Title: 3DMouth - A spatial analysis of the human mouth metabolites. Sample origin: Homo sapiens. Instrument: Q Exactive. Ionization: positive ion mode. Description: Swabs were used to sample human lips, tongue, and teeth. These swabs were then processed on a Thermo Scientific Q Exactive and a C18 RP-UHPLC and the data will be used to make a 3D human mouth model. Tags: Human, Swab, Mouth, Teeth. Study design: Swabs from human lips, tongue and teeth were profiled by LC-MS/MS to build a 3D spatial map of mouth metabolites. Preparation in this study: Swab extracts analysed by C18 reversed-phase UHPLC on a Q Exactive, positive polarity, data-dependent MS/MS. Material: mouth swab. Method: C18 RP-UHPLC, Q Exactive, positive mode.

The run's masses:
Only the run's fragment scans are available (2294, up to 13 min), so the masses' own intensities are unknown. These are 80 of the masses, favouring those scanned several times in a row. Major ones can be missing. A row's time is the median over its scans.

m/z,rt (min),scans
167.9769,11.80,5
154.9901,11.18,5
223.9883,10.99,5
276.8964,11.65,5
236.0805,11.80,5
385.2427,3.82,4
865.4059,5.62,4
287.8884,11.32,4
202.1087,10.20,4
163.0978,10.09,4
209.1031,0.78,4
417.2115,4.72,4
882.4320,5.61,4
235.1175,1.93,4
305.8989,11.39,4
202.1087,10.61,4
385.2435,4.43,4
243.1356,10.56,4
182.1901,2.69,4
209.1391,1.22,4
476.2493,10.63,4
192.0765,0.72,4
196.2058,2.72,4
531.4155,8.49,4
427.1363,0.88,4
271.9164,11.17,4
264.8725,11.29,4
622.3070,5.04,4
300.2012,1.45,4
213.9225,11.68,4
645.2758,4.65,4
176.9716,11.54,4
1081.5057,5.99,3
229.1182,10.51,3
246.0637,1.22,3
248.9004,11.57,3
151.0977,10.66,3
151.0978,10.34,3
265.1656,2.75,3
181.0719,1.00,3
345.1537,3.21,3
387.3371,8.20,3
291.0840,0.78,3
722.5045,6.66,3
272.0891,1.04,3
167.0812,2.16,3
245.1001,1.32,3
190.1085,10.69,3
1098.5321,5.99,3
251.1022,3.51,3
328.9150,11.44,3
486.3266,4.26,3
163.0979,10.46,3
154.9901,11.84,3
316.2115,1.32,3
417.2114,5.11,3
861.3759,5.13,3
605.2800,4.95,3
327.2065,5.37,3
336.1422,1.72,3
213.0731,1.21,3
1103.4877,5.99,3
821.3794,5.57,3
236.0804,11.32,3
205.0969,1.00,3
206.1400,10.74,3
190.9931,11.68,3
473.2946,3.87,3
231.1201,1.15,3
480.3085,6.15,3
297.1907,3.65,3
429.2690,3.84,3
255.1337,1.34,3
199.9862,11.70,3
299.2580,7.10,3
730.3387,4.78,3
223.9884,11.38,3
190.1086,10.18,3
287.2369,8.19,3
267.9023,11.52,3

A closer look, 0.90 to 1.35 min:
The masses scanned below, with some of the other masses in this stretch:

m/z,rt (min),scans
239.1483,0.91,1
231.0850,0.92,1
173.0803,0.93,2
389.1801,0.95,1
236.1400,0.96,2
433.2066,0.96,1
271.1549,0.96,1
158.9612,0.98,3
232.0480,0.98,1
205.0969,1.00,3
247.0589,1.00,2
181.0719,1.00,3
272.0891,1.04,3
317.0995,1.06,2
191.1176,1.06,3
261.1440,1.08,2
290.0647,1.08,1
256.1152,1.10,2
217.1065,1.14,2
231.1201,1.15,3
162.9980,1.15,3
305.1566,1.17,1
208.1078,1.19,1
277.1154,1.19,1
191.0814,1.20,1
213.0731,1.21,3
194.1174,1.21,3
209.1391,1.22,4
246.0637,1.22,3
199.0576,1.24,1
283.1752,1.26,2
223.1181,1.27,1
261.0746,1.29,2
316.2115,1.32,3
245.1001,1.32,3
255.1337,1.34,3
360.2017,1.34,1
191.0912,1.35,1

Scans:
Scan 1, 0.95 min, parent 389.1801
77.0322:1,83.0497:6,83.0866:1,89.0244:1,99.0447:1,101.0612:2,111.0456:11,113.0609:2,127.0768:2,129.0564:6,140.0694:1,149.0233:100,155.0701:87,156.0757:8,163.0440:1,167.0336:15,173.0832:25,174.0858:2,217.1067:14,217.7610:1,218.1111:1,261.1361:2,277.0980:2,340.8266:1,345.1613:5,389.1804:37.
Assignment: Tentatively 1,4,7,14,17-pentaoxacyclotricosane-8,13,18,23-tetrone, O=C1CCCCC(=O)OCCOC(=O)CCCCC(=O)OCCOCCO1 (C18H28O9, [M+H]+). Estimated probability 0.64.
Candidates for C18H28O9 [M+H]+, with the chance of each:
0.64 1,4,7,14,17-pentaoxacyclotricosane-8,13,18,23-tetrone, O=C1CCCCC(=O)OCCOC(=O)CCCCC(=O)OCCOCCO1
0.36 something else
Assigned peaks:
m/z 83.0497 C5H7O+
m/z 149.0233 C8H5O3+
m/z 167.0336 C8H7O4+
m/z 217.1067 C10H17O5+ (loss of C8H12O4)
m/z 389.1804 precursor

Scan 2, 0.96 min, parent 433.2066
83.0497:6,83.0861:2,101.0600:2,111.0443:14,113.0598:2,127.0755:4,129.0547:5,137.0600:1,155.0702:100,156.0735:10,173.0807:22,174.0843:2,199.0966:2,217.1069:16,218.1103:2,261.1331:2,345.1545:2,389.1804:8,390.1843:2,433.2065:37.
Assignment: Tentatively 1,4,7,14,17,20-hexaoxacyclohexacosane-8,13,21,26-tetrone, O=C1CCCCC(=O)OCCOCCOC(=O)CCCCC(=O)OCCOCCO1 (C20H32O10, [M+H]+). Estimated probability 0.67. Likely class: Carboxylic acids and derivatives.
Candidates for C20H32O10 [M+H]+, with the chance of each:
0.67 1,4,7,14,17,20-hexaoxacyclohexacosane-8,13,21,26-tetrone, O=C1CCCCC(=O)OCCOCCOC(=O)CCCCC(=O)OCCOCCO1
0.33 something else
Assigned peaks:
m/z 83.0497 C5H7O+
m/z 111.0443 C6H7O2+
m/z 127.0755 C7H11O2+
m/z 129.0547 C6H9O3+
m/z 173.0807 C8H13O4+
m/z 217.1069 C10H17O5+
m/z 389.1804 C18H29O9+ (loss of C2H4O)
m/z 433.2065 precursor

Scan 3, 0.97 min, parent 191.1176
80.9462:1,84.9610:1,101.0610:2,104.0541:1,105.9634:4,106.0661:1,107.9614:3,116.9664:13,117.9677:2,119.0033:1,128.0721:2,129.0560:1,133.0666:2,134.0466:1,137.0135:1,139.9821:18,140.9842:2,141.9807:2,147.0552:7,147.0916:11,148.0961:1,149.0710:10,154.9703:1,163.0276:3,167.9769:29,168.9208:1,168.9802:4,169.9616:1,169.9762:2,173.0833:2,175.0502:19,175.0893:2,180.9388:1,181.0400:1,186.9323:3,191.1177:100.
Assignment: Best ion formula, uncertain: C11H15N2O+. This scan alone may not settle the call.

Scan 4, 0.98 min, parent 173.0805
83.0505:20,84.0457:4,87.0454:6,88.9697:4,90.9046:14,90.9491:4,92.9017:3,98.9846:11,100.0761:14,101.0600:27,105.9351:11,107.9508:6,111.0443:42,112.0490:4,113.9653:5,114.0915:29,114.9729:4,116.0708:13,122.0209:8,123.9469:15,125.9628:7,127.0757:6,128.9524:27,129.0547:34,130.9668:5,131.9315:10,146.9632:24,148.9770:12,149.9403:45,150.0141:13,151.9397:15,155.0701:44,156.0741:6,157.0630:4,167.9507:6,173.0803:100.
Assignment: Best ion formula, uncertain: C8H13O4+. May be an in-source fragment.

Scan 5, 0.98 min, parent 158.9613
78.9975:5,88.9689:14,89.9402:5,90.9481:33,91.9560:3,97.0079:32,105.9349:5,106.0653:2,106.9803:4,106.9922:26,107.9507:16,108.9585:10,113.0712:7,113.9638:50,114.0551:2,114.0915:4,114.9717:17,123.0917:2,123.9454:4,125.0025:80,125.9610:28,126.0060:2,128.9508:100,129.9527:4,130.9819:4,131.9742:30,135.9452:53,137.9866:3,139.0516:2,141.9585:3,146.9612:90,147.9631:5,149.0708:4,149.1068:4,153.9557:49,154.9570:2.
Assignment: Reads as inorganic or metal-containing ion. Estimated probability 0.80.

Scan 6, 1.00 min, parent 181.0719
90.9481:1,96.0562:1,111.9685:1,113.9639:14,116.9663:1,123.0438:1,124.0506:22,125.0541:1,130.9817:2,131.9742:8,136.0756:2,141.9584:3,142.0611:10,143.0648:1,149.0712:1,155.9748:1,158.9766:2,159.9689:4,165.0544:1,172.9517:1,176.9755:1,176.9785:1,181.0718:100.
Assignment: Likely Theophylline, Cn1c(=O)c2[nH]cnc2n(C)c1=O (C7H8N4O2, [M+H]+). Estimated probability 0.83.
Candidates for C7H8N4O2 [M+H]+, with the chance of each:
0.83 Theophylline, Cn1c(=O)c2[nH]cnc2n(C)c1=O
0.07 Paraxanthine, Cn1c(O)nc2ncn(C)c2c1=O
0.10 something else
Assigned peaks:
m/z 124.0506 C5H6N3O+ (loss of C2H3NO)
m/z 136.0756 C6H8N4+•
m/z 142.0611 C5H8N3O2+ (loss of C2HN)
m/z 181.0718 precursor

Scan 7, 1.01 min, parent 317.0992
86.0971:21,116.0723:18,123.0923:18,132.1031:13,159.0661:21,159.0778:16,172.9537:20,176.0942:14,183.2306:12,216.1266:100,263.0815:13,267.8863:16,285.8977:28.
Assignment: By mass alone: 132.1031 C6H14NO2+, 123.0923 C7H11N2+, 86.0971 C5H12N+.

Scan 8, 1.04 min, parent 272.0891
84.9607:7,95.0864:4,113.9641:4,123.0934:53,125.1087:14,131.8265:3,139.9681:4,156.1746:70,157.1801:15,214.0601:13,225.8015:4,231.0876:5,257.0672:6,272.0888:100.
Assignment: Composition C13H15NNaO4+; not identified further. Another ion of the same compound would help confirm this. Much of the strong signal is not assigned to this ion.

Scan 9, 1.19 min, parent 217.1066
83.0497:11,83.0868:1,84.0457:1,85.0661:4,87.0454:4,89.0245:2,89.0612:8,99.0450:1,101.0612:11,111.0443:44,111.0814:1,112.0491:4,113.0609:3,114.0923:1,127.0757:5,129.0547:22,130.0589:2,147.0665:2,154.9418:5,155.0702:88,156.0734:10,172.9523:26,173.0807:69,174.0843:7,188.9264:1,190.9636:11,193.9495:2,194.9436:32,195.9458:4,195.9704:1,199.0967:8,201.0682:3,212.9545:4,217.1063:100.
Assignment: Tentatively Lactone G (AA-DEG), O=C1CCCCC(=O)OCCOCCO1 (C10H16O5, [M+H]+). This scan alone may not settle the call. Estimated probability 0.69.
Candidates for C10H16O5 [M+H]+, with the chance of each:
0.69 Lactone G (AA-DEG), O=C1CCCCC(=O)OCCOCCO1
0.31 something else
Assigned peaks:
m/z 83.0497 C5H7O+ (loss of C5H10O4)
m/z 111.0443 C6H7O2+ (loss of C4H10O3)
m/z 127.0757 C7H11O2+ (loss of C3H6O3)
m/z 129.0547 C6H9O3+ (loss of C4H8O2)
m/z 173.0807 C8H13O4+ (loss of C2H4O)
m/z 199.0967 C10H15O4+ (loss of H2O)
m/z 217.1063 precursor

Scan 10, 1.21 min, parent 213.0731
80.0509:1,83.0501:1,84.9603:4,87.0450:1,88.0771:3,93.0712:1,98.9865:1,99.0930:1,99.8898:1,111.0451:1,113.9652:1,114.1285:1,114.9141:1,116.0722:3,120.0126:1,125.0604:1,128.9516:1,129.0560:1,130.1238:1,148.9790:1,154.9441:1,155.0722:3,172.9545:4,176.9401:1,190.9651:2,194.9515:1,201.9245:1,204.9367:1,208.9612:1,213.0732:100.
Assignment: Best ion formula, uncertain: C8H14NaO5+. This scan alone may not settle the call.

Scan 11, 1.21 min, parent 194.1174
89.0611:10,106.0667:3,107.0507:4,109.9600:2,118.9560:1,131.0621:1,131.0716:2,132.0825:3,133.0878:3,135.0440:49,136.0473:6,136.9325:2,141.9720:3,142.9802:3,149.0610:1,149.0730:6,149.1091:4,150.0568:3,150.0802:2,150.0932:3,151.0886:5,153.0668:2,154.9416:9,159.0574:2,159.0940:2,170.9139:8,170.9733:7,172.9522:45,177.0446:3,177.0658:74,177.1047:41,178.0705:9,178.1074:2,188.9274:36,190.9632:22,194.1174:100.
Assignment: Composition C11H16NO2+; not identified further. Much of the strong signal is not assigned to this ion.

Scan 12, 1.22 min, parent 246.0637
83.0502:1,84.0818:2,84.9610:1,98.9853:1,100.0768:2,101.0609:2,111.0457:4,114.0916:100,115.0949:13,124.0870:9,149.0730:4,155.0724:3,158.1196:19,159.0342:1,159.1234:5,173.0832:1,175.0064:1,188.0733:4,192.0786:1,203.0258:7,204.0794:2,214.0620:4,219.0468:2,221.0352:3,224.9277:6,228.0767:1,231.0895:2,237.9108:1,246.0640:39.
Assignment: Best ion formula, uncertain: C10H13KN3O2+. Another ion of the same compound would help confirm this. Estimated probability 0.81.
Assigned peaks:
m/z 114.0916 C6H12NO+ (loss of C4HKN2O)
m/z 124.0870 C6H10N3+ (loss of C4H3KO2)
m/z 246.0640 precursor

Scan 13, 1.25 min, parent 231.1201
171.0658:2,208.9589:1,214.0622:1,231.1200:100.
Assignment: Best ion formula, uncertain: C9H20NaO5+. This scan alone may not settle the call.

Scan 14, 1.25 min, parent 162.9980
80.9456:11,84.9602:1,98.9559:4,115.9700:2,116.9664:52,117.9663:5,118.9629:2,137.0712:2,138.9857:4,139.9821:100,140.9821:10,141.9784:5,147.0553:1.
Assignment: Reads as inorganic or metal-containing ion. Estimated probability 0.80.

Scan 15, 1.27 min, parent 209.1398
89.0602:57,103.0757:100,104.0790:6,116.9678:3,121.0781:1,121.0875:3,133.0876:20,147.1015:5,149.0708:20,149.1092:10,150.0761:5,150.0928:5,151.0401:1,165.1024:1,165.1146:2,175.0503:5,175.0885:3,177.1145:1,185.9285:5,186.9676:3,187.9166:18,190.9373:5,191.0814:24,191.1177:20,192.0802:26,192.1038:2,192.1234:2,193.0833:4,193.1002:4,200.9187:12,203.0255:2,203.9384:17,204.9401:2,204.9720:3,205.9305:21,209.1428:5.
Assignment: Likely COCCOCCOCCOCCO (C9H20O5, [M+H]+). Much of the strong signal is not assigned to this ion.

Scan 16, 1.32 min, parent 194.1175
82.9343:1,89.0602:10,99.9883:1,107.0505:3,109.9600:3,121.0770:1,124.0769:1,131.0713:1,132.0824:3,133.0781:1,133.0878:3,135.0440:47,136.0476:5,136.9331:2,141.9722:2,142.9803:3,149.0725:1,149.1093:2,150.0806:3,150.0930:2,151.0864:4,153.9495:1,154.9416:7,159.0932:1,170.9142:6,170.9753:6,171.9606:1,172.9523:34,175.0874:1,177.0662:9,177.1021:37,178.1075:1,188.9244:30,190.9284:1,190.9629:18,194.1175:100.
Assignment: Composition C11H16NO2+; not identified further.

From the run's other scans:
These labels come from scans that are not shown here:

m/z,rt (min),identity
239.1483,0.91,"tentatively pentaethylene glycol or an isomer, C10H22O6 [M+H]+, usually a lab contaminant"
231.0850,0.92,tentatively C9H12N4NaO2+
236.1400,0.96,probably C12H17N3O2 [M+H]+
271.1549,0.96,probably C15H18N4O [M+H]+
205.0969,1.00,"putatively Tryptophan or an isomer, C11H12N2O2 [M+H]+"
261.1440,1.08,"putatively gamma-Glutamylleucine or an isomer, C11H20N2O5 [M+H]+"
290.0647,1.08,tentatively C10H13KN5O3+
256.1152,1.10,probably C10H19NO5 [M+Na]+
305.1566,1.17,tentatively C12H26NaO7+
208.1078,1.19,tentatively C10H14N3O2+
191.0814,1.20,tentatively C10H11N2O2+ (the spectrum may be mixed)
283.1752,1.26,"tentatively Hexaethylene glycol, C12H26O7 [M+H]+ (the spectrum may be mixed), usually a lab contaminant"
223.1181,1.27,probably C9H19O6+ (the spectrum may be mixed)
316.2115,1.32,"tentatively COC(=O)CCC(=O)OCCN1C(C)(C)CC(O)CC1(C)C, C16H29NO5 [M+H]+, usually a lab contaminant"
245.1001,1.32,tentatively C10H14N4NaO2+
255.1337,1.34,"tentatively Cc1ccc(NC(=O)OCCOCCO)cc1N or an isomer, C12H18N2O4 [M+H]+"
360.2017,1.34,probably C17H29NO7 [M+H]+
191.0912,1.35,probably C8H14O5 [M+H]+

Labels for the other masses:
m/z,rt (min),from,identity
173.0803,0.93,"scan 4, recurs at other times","tentatively C8H13O4+ (perhaps background, or a peak's tail)"
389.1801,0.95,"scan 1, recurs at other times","tentatively 1,4,7,14,17-pentaoxacyclotricosane-8,13,18,23-tetrone, C18H28O9 [M+H]+, usually a lab contaminant (perhaps background, or a peak's tail)"
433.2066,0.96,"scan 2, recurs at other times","tentatively 1,4,7,14,17,20-hexaoxacyclohexacosane-8,13,21,26-tetrone, C20H32O10 [M+H]+, usually a lab contaminant (perhaps background, or a peak's tail)"
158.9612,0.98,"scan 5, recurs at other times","probably an inorganic or metal-containing ion (perhaps background, or a peak's tail)"
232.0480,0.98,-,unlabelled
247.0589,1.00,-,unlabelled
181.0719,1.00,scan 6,"likely Theophylline, C7H8N4O2 [M+H]+"
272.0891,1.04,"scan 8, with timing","probably C13H15NNaO4+ (the spectrum may be mixed), though it may just be [M+K]+ of the molecule that gives 256.1152 (C10H19NO5)"
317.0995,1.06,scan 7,unlabelled
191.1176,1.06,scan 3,tentatively C11H15N2O+
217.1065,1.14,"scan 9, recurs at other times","tentatively Lactone G (AA-DEG), C10H16O5 [M+H]+, usually a lab contaminant (perhaps background, or a peak's tail)"
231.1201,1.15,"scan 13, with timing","probably [M+Na]+ of the molecule that gives 209.1391 (likely COCCOCCOCCOCCO), usually a lab contaminant"
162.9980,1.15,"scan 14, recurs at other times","probably an inorganic or metal-containing ion (perhaps background, or a peak's tail)"
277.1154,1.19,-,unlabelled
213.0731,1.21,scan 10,tentatively C8H14NaO5+
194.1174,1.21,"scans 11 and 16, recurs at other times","probably C11H16NO2+ (the spectrum may be mixed) (perhaps background, or a peak's tail)"
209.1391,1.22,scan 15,"likely COCCOCCOCCOCCO, C9H20O5 [M+H]+ (the spectrum may be mixed), usually a lab contaminant"
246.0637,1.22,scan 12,tentatively C10H13KN3O2+
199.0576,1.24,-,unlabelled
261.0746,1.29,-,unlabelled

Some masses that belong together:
- At 1.22 min, 2 masses probably come from one molecule, likely COCCOCCOCCOCCO (C9H20O5), usually a lab contaminant: 209.1391 [M+H]+ and 231.1201 [M+Na]+.